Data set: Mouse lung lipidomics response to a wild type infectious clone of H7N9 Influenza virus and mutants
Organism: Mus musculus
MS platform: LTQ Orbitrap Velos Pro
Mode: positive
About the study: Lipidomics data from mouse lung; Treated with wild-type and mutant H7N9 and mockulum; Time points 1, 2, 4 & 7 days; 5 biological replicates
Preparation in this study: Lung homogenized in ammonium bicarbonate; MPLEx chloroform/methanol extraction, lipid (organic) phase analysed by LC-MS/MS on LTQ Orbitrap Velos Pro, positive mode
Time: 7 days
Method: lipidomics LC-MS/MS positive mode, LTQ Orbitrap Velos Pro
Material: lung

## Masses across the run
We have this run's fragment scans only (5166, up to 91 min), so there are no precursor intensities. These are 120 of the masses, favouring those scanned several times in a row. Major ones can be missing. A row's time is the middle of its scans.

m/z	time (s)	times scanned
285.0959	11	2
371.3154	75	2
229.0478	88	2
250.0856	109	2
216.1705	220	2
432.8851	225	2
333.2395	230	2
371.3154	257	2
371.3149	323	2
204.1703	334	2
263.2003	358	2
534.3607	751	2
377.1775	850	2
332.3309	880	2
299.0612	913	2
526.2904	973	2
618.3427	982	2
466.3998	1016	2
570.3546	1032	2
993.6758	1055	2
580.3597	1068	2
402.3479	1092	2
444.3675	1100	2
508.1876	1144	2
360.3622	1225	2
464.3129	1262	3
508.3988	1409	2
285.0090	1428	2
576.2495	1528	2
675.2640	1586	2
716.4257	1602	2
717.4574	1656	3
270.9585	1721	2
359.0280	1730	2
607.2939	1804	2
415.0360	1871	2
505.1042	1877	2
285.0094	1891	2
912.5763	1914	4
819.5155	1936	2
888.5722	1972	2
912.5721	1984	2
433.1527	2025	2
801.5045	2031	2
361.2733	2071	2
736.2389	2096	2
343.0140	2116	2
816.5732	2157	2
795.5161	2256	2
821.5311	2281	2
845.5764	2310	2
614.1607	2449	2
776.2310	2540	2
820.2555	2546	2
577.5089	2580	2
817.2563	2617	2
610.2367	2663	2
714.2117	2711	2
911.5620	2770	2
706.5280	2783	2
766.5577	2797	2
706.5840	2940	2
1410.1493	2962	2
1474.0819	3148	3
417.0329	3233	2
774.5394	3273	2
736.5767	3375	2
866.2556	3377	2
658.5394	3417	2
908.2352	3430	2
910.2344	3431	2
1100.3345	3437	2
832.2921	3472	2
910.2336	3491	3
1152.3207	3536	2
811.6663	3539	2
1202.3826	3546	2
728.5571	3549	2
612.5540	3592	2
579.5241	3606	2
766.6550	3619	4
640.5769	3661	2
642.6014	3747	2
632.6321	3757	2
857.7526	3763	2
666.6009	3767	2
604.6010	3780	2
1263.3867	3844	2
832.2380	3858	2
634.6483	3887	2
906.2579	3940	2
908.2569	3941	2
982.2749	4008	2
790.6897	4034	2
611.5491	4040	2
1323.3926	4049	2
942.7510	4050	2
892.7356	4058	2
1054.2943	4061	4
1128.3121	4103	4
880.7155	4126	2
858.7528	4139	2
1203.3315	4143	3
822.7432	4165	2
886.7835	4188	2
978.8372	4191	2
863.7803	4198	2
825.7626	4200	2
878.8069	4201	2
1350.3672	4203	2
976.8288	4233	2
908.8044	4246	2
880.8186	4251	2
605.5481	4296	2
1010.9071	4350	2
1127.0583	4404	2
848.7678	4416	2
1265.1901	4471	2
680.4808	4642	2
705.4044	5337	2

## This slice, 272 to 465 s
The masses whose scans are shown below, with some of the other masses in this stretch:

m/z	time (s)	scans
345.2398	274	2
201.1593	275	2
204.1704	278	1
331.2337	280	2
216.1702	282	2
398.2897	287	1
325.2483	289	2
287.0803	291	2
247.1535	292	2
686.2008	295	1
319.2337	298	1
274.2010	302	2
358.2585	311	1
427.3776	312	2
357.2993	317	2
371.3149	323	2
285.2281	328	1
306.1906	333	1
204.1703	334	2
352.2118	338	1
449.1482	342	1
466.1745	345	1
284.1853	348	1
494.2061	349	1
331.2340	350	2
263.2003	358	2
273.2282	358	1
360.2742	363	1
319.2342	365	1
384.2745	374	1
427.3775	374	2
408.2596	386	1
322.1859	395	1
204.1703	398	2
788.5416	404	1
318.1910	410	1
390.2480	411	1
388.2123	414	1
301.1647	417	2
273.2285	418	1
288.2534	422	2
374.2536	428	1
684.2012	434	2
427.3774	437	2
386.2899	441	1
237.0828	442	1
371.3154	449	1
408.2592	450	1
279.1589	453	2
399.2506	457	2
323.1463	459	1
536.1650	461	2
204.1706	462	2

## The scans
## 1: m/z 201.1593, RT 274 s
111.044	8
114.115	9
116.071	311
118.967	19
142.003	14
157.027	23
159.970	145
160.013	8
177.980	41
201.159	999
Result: C10H21N2O2+; most likely C10H20N2O2 as [M+H]+. No structure assigned. Confidence 0.77.
Assigned peaks: 116.071 C5H10NO2+ (C5H11N lost); 201.159 C10H21N2O2+ (precursor)

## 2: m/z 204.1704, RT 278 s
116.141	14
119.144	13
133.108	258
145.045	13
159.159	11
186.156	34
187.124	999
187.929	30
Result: The ion is C9H22N3O2+. This scan alone may not settle the call. Some main peaks are unassigned, so the spectrum may be mixed.

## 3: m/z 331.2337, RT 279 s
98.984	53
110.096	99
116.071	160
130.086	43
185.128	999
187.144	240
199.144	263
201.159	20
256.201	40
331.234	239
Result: Ranked ion formulas (unconfirmed): C15H31N4O4+, score 0.73. Top candidate: [M+H]+ of C15H30N4O4. If C15H31N4O4+: assigned ions: 256.201 C13H26N3O2+, 199.144 C10H19N2O2+, 187.144 C9H19N2O2+, 185.128 C9H17N2O2+, 130.086 C6H12NO2+, 116.071 C5H10NO2+, 110.096 C7H12N+. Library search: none.

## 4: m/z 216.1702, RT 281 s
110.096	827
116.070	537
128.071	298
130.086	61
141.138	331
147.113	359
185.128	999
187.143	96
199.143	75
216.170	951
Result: C10H22N3O2+; most likely C10H21N3O2 as [M+H]+. No structure assigned. Confidence 0.82. Likely class: Carboxylic acids and derivatives.
Assigned peaks: 110.096 C7H12N+ (C3H10N2O2 lost); 116.070 C5H10NO2+ (C5H12N2 lost); 128.071 C6H10NO2+ (C4H12N2 lost); 130.086 C6H12NO2+ (C4H10N2 lost); 141.138 C8H17N2+ (C2H5NO2 lost); 147.113 C6H15N2O2+ (C4H7N lost); 185.128 C9H17N2O2+ (CH5N lost); 187.143 C9H19N2O2+ (CH3N lost); 199.143 C10H19N2O2+ (NH3 lost); 216.170 C10H22N3O2+ (precursor)

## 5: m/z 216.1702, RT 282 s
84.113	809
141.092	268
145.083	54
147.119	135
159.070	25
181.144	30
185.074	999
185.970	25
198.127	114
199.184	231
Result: The ion is C10H22N3O2+. This scan alone may not settle the call. Some main peaks are unassigned, so the spectrum may be mixed.

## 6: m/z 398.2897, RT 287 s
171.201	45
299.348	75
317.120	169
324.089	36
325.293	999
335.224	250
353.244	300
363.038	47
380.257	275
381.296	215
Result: Tentative composition C22H40NO5+. Some main peaks are unassigned, so the spectrum may be mixed.

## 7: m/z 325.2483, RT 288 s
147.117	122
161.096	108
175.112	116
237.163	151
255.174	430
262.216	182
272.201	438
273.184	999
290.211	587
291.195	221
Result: Neutral losses: H2O + NH3 to 290.211. Ranked ion formulas (unconfirmed): C18H33N2O3+, score 0.52. Top candidate: [M+H]+ of C18H32N2O3. If C18H33N2O3+: peaks explained: 290.211 C18H28NO2+, 272.201 C18H26NO+, 262.216 C17H28NO+, 175.112 C12H15O+, 161.096 C11H13O+, 147.117 C11H15+. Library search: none.

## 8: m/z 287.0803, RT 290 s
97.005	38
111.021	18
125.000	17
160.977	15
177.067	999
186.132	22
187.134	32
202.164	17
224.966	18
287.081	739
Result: Tentative composition C9H21O6P2+. Confidence 0.67.
Possible structures for C9H20O6P2 [M+H]+ (probability): CCC1(COP(C)(=O)OC)COP(C)(=O)OC1: 47%; other: 53%
Assigned peaks: 177.067 C7H14O3P+ (C2H7O3P lost); 287.081 C9H21O6P2+ (precursor)

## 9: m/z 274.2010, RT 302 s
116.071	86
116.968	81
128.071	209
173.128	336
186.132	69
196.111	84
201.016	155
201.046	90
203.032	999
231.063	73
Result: Low-mass fragments fit 128.071 C6H10NO2+, 116.071 C5H10NO2+. No formula scored well. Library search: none.

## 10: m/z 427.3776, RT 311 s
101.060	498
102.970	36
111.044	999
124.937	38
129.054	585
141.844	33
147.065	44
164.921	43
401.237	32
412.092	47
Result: C26H51O4+; most likely C26H50O4 as [M+H]+. No structure assigned. Confidence 0.98. Likely class: Fatty Acyls.
Possible structures for C26H50O4 [M+H]+ (probability): bis(8-methylnonyl) hexanedioate, CC(C)CCCCCCCOC(=O)CCCCC(=O)OCCCCCCCC(C)C: 21%; didecyl hexanedioate, CCCCCCCCCCOC(=O)CCCCC(=O)OCCCCCCCCCC: 8%; bis(5-methyl-2-propan-2-ylhexyl) hexanedioate, CC(C)CCC(COC(=O)CCCCC(=O)OCC(CCC(C)C)C(C)C)C(C)C: 3%; other: 68%
Assigned peaks: 101.060 C5H9O2+; 111.044 C6H7O2+; 129.054 C6H9O3+; 147.065 C6H11O4+

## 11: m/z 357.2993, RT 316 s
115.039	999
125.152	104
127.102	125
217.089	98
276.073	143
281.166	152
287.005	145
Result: Tentative composition C21H41O4+. Confidence 0.66.
Assigned peaks: 115.039 C5H7O3+

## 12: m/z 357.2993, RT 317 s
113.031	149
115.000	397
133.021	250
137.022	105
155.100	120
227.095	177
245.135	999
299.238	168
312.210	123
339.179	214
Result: The ion is C21H41O4+. This scan alone may not settle the call. Some main peaks are unassigned, so the spectrum may be mixed.

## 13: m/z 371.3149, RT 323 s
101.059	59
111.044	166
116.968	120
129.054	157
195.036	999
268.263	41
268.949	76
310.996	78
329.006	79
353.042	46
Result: The ion is C22H43O4+. Some main peaks are unassigned, so the spectrum may be mixed.

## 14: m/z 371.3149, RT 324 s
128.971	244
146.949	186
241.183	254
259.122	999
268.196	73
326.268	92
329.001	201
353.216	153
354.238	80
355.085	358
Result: The ion is C22H43O4+. This scan alone may not settle the call. Some main peaks are unassigned, so the spectrum may be mixed.

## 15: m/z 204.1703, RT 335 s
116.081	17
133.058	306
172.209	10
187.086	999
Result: The ion is C9H22N3O2+. This scan alone may not settle the call. Some main peaks are unassigned, so the spectrum may be mixed.

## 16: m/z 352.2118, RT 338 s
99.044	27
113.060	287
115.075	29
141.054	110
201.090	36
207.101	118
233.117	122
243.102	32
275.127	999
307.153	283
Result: Tentative composition C19H30NO5+. Confidence 0.72.
Assigned peaks: 113.060 C6H9O2+; 141.054 C7H9O3+; 207.101 C12H15O3+ (C7H15NO2 lost); 233.117 C14H17O3+ (C5H13NO2 lost); 275.127 C16H19O4+; 307.153 C17H23O5+ (C2H7N lost)

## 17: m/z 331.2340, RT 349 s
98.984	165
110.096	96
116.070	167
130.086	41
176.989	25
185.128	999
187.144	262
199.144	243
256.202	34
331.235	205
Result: Low-mass fragments fit 116.070 C5H10NO2+, 110.096 C7H12N+. No formula scored well. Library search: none.

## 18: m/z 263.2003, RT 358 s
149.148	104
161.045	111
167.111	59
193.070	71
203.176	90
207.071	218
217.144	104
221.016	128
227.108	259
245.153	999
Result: The ion is C17H27O2+. This scan alone may not settle the call. Some main peaks are unassigned, so the spectrum may be mixed.

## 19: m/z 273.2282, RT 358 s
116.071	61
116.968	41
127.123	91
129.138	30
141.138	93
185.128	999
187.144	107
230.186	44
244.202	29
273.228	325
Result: C13H29N4O2+; most likely C13H28N4O2 as [M+H]+. No structure assigned. Confidence 0.70.
Assigned peaks: 116.071 C5H10NO2+ (C8H19N3 lost); 127.123 C7H15N2+ (C6H14N2O2 lost); 141.138 C8H17N2+ (C5H12N2O2 lost); 185.128 C9H17N2O2+ (C4H12N2 lost); 187.144 C9H19N2O2+ (C4H10N2 lost); 230.186 C11H24N3O2+ (C2H5N lost); 273.228 C13H29N4O2+ (precursor)

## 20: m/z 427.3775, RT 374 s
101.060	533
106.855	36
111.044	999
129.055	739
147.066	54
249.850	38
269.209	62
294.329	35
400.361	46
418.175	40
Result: C26H51O4+; most likely C26H50O4 as [M+H]+. No structure assigned. Confidence 0.99. Likely class: Fatty Acyls.
Possible structures for C26H50O4 [M+H]+ (probability): bis(8-methylnonyl) hexanedioate, CC(C)CCCCCCCOC(=O)CCCCC(=O)OCCCCCCCC(C)C: 21%; didecyl hexanedioate, CCCCCCCCCCOC(=O)CCCCC(=O)OCCCCCCCCCC: 8%; bis(5-methyl-2-propan-2-ylhexyl) hexanedioate, CC(C)CCC(COC(=O)CCCCC(=O)OCC(CCC(C)C)C(C)C)C(C)C: 3%; other: 68%
Assigned peaks: 101.060 C5H9O2+; 111.044 C6H7O2+; 129.055 C6H9O3+

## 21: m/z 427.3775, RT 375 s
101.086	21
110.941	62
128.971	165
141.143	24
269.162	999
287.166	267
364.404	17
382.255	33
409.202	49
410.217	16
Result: The ion is C26H51O4+. This scan alone may not settle the call. Some main peaks are unassigned, so the spectrum may be mixed.

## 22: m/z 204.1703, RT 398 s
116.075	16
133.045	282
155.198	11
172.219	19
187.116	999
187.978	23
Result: The ion is C9H22N3O2+. This scan alone may not settle the call. Some main peaks are unassigned, so the spectrum may be mixed.

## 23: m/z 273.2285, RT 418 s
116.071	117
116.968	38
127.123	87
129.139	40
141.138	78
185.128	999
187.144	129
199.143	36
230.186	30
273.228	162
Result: C13H29N4O2+; most likely C13H28N4O2 as [M+H]+. No structure assigned. Confidence 0.70.
Assigned peaks: 116.071 C5H10NO2+ (C8H19N3 lost); 127.123 C7H15N2+ (C6H14N2O2 lost); 141.138 C8H17N2+ (C5H12N2O2 lost); 185.128 C9H17N2O2+ (C4H12N2 lost); 187.144 C9H19N2O2+ (C4H10N2 lost); 273.228 C13H29N4O2+ (precursor)

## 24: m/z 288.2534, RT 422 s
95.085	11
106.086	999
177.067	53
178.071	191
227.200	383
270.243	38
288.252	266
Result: [M+H]+ of C16H33NO3; probably Lauryl diethanolamide, CCCCCCCCCCCC(=O)N(CCO)CCO or a near isomer. Confidence 0.82. Likely class: Fatty Acyls.
Possible structures for C16H33NO3 [M+H]+ (probability): Lauryl diethanolamide, CCCCCCCCCCCC(=O)N(CCO)CCO: 43%; other: 57%
Assigned peaks: 106.086 C4H12NO2+ (C12H22O lost); 227.200 C14H27O2+ (C2H7NO lost); 288.252 C16H34NO3+ (precursor)

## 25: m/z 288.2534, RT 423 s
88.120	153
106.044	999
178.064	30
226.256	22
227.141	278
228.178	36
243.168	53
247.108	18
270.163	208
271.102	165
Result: The ion is C16H34NO3+. This scan alone may not settle the call. Some main peaks are unassigned, so the spectrum may be mixed.

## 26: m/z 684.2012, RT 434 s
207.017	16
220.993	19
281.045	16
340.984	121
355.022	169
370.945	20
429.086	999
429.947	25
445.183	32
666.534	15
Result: Reads as siloxane background ion. This scan alone may not settle the call. Confidence 0.93.

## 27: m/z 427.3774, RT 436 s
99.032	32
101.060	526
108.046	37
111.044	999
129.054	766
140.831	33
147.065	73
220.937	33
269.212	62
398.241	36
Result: C26H51O4+; most likely C26H50O4 as [M+H]+. No structure assigned. Confidence 0.99. Likely class: Fatty Acyls.
Possible structures for C26H50O4 [M+H]+ (probability): bis(8-methylnonyl) hexanedioate, CC(C)CCCCCCCOC(=O)CCCCC(=O)OCCCCCCCC(C)C: 21%; didecyl hexanedioate, CCCCCCCCCCOC(=O)CCCCC(=O)OCCCCCCCCCC: 8%; bis(5-methyl-2-propan-2-ylhexyl) hexanedioate, CC(C)CCC(COC(=O)CCCCC(=O)OCC(CCC(C)C)C(C)C)C(C)C: 3%; other: 68%
Assigned peaks: 101.060 C5H9O2+; 111.044 C6H7O2+; 129.054 C6H9O3+; 147.065 C6H11O4+; 269.212 C16H29O3+ (C10H22O lost)

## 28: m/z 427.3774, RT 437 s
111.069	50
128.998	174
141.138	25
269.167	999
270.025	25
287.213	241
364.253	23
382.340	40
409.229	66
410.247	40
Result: The ion is C26H51O4+. This scan alone may not settle the call. Some main peaks are unassigned, so the spectrum may be mixed.

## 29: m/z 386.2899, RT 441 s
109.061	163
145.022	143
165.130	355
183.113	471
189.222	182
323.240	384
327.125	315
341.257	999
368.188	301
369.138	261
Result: Tentative composition C21H40NO5+. Some main peaks are unassigned, so the spectrum may be mixed.

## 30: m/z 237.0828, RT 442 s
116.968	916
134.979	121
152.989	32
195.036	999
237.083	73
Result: Reads as inorganic or metal-containing ion. Confidence 0.93.

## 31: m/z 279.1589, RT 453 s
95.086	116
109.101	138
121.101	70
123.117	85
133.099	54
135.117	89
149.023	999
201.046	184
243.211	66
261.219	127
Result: C16H23O4+; most likely C16H22O4 as [M+H]+. No structure assigned. Confidence 0.99. Likely class: Benzene and substituted derivatives.
Assigned peaks: 95.086 C7H11+ (C9H12O4 lost); 109.101 C8H13+ (C8H10O4 lost); 121.101 C9H13+ (C7H10O4 lost); 123.117 C9H15+ (C7H8O4 lost); 135.117 C10H15+ (C6H8O4 lost); 149.023 C8H5O3+ (C8H18O lost)

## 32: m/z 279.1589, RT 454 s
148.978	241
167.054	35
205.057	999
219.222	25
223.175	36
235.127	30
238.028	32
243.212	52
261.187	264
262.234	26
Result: Tentative composition C16H23O4+. This scan alone may not settle the call. Some main peaks are unassigned, so the spectrum may be mixed.

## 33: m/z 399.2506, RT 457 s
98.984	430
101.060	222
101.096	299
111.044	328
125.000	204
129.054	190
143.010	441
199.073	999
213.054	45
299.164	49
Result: [M+H]+ of C18H39O7P; probably Tri(butoxyethyl)phosphate, CCCCOCCOP(=O)(OCCOCCCC)OCCOCCCC or a near isomer. Confidence 0.86. Likely class: Organic phosphoric acids and derivatives.
Possible structures for C18H39O7P [M+H]+ (probability): Tri(butoxyethyl)phosphate, CCCCOCCOP(=O)(OCCOCCCC)OCCOCCCC: 43%; other: 57%
Assigned peaks: 98.984 H4O4P+; 101.060 C5H9O2+; 101.096 C6H13O+; 111.044 C6H7O2+; 125.000 C2H6O4P+; 129.054 C6H9O3+; 143.010 C2H8O5P+; 199.073 C6H16O5P+

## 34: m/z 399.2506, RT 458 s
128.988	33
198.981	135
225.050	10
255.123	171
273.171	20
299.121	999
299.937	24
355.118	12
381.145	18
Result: The ion is C18H40O7P+. This scan alone may not settle the call. Some main peaks are unassigned, so the spectrum may be mixed.

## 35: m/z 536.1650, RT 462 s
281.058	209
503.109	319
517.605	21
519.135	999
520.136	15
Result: Reads as siloxane background ion. This scan alone may not settle the call. Confidence 0.93.

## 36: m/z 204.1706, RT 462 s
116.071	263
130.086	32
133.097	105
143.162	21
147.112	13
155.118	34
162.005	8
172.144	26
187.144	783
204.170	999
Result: The ion is C9H22N3O2+. Confidence 0.99.
Possible structures for C9H21N3O2 [M+H]+ (probability): methyl N-[3-(4-aminobutylamino)propyl]carbamate, COC(=O)NCCCNCCCCN: 10%; NCCCNCCCCNC(=O)CO (in silico): 3%; methyl N-[4-(3-aminopropylamino)butyl]carbamate, COC(=O)NCCCCNCCCN (in silico): 3%; other: 84%
Assigned peaks: 116.071 C5H10NO2+ (C4H12N2 lost); 130.086 C6H12NO2+ (C3H10N2 lost); 133.097 C5H13N2O2+ (C4H9N lost); 155.118 C8H15N2O+; 187.144 C9H19N2O2+ (NH3 lost); 204.170 C9H22N3O2+ (precursor)

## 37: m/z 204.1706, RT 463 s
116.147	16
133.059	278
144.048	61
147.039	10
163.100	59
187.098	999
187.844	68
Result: The ion is C9H22N3O2+. This scan alone may not settle the call. Some main peaks are unassigned, so the spectrum may be mixed.

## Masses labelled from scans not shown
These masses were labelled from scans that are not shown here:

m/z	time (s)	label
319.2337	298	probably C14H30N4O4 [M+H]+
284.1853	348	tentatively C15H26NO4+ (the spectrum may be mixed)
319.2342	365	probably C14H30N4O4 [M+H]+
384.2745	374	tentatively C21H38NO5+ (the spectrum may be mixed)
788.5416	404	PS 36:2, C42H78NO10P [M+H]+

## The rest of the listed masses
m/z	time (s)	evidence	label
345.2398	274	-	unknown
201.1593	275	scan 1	probably C10H20N2O2 [M+H]+
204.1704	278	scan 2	probably C9H22N3O2+ (the spectrum may be mixed)
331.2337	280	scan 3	unknown
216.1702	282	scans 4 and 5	probably C10H21N3O2 [M+H]+
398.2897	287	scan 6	tentatively C22H40NO5+ (the spectrum may be mixed)
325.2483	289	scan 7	unknown
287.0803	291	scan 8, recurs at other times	tentatively C9H21O6P2+ (perhaps background, or a peak's tail)
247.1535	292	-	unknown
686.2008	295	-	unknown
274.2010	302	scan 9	unknown
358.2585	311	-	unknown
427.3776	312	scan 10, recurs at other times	probably C26H50O4 [M+H]+ (perhaps background, or a peak's tail)
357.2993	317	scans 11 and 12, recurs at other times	tentatively C21H41O4+ (perhaps background, or a peak's tail)
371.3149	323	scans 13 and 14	probably C22H43O4+ (the spectrum may be mixed)
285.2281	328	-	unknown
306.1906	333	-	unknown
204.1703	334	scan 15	probably C9H22N3O2+ (the spectrum may be mixed)
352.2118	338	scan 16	tentatively C19H30NO5+
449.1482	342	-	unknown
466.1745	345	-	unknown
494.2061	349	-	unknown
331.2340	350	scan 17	unknown
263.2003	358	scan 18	probably C17H27O2+ (the spectrum may be mixed)
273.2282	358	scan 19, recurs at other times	probably C13H28N4O2 [M+H]+ (perhaps background, or a peak's tail)
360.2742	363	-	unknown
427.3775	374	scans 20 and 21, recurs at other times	probably C26H50O4 [M+H]+ (perhaps background, or a peak's tail)
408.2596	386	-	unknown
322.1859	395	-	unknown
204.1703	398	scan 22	probably C9H22N3O2+ (the spectrum may be mixed)
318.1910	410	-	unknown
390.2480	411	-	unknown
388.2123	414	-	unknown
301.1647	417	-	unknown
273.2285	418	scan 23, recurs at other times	probably C13H28N4O2 [M+H]+ (perhaps background, or a peak's tail)
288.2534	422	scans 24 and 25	likely Lauryl diethanolamide or an isomer, C16H33NO3 [M+H]+, usually a lab contaminant
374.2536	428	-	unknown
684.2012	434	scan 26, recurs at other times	probably a siloxane background ion (perhaps background, or a peak's tail)
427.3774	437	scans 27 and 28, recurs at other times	probably C26H50O4 [M+H]+ (perhaps background, or a peak's tail)
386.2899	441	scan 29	tentatively C21H40NO5+ (the spectrum may be mixed)
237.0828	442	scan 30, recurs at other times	probably an inorganic or metal-containing ion (perhaps background, or a peak's tail)
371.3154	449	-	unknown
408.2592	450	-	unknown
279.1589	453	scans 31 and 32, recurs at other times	probably C16H22O4 [M+H]+ (perhaps background, or a peak's tail)
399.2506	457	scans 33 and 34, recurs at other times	likely Tri(butoxyethyl)phosphate or an isomer, C18H39O7P [M+H]+, usually a lab contaminant (perhaps background, or a peak's tail)
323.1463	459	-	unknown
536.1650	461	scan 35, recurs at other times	probably a siloxane background ion (perhaps background, or a peak's tail)
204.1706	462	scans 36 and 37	C9H22N3O2+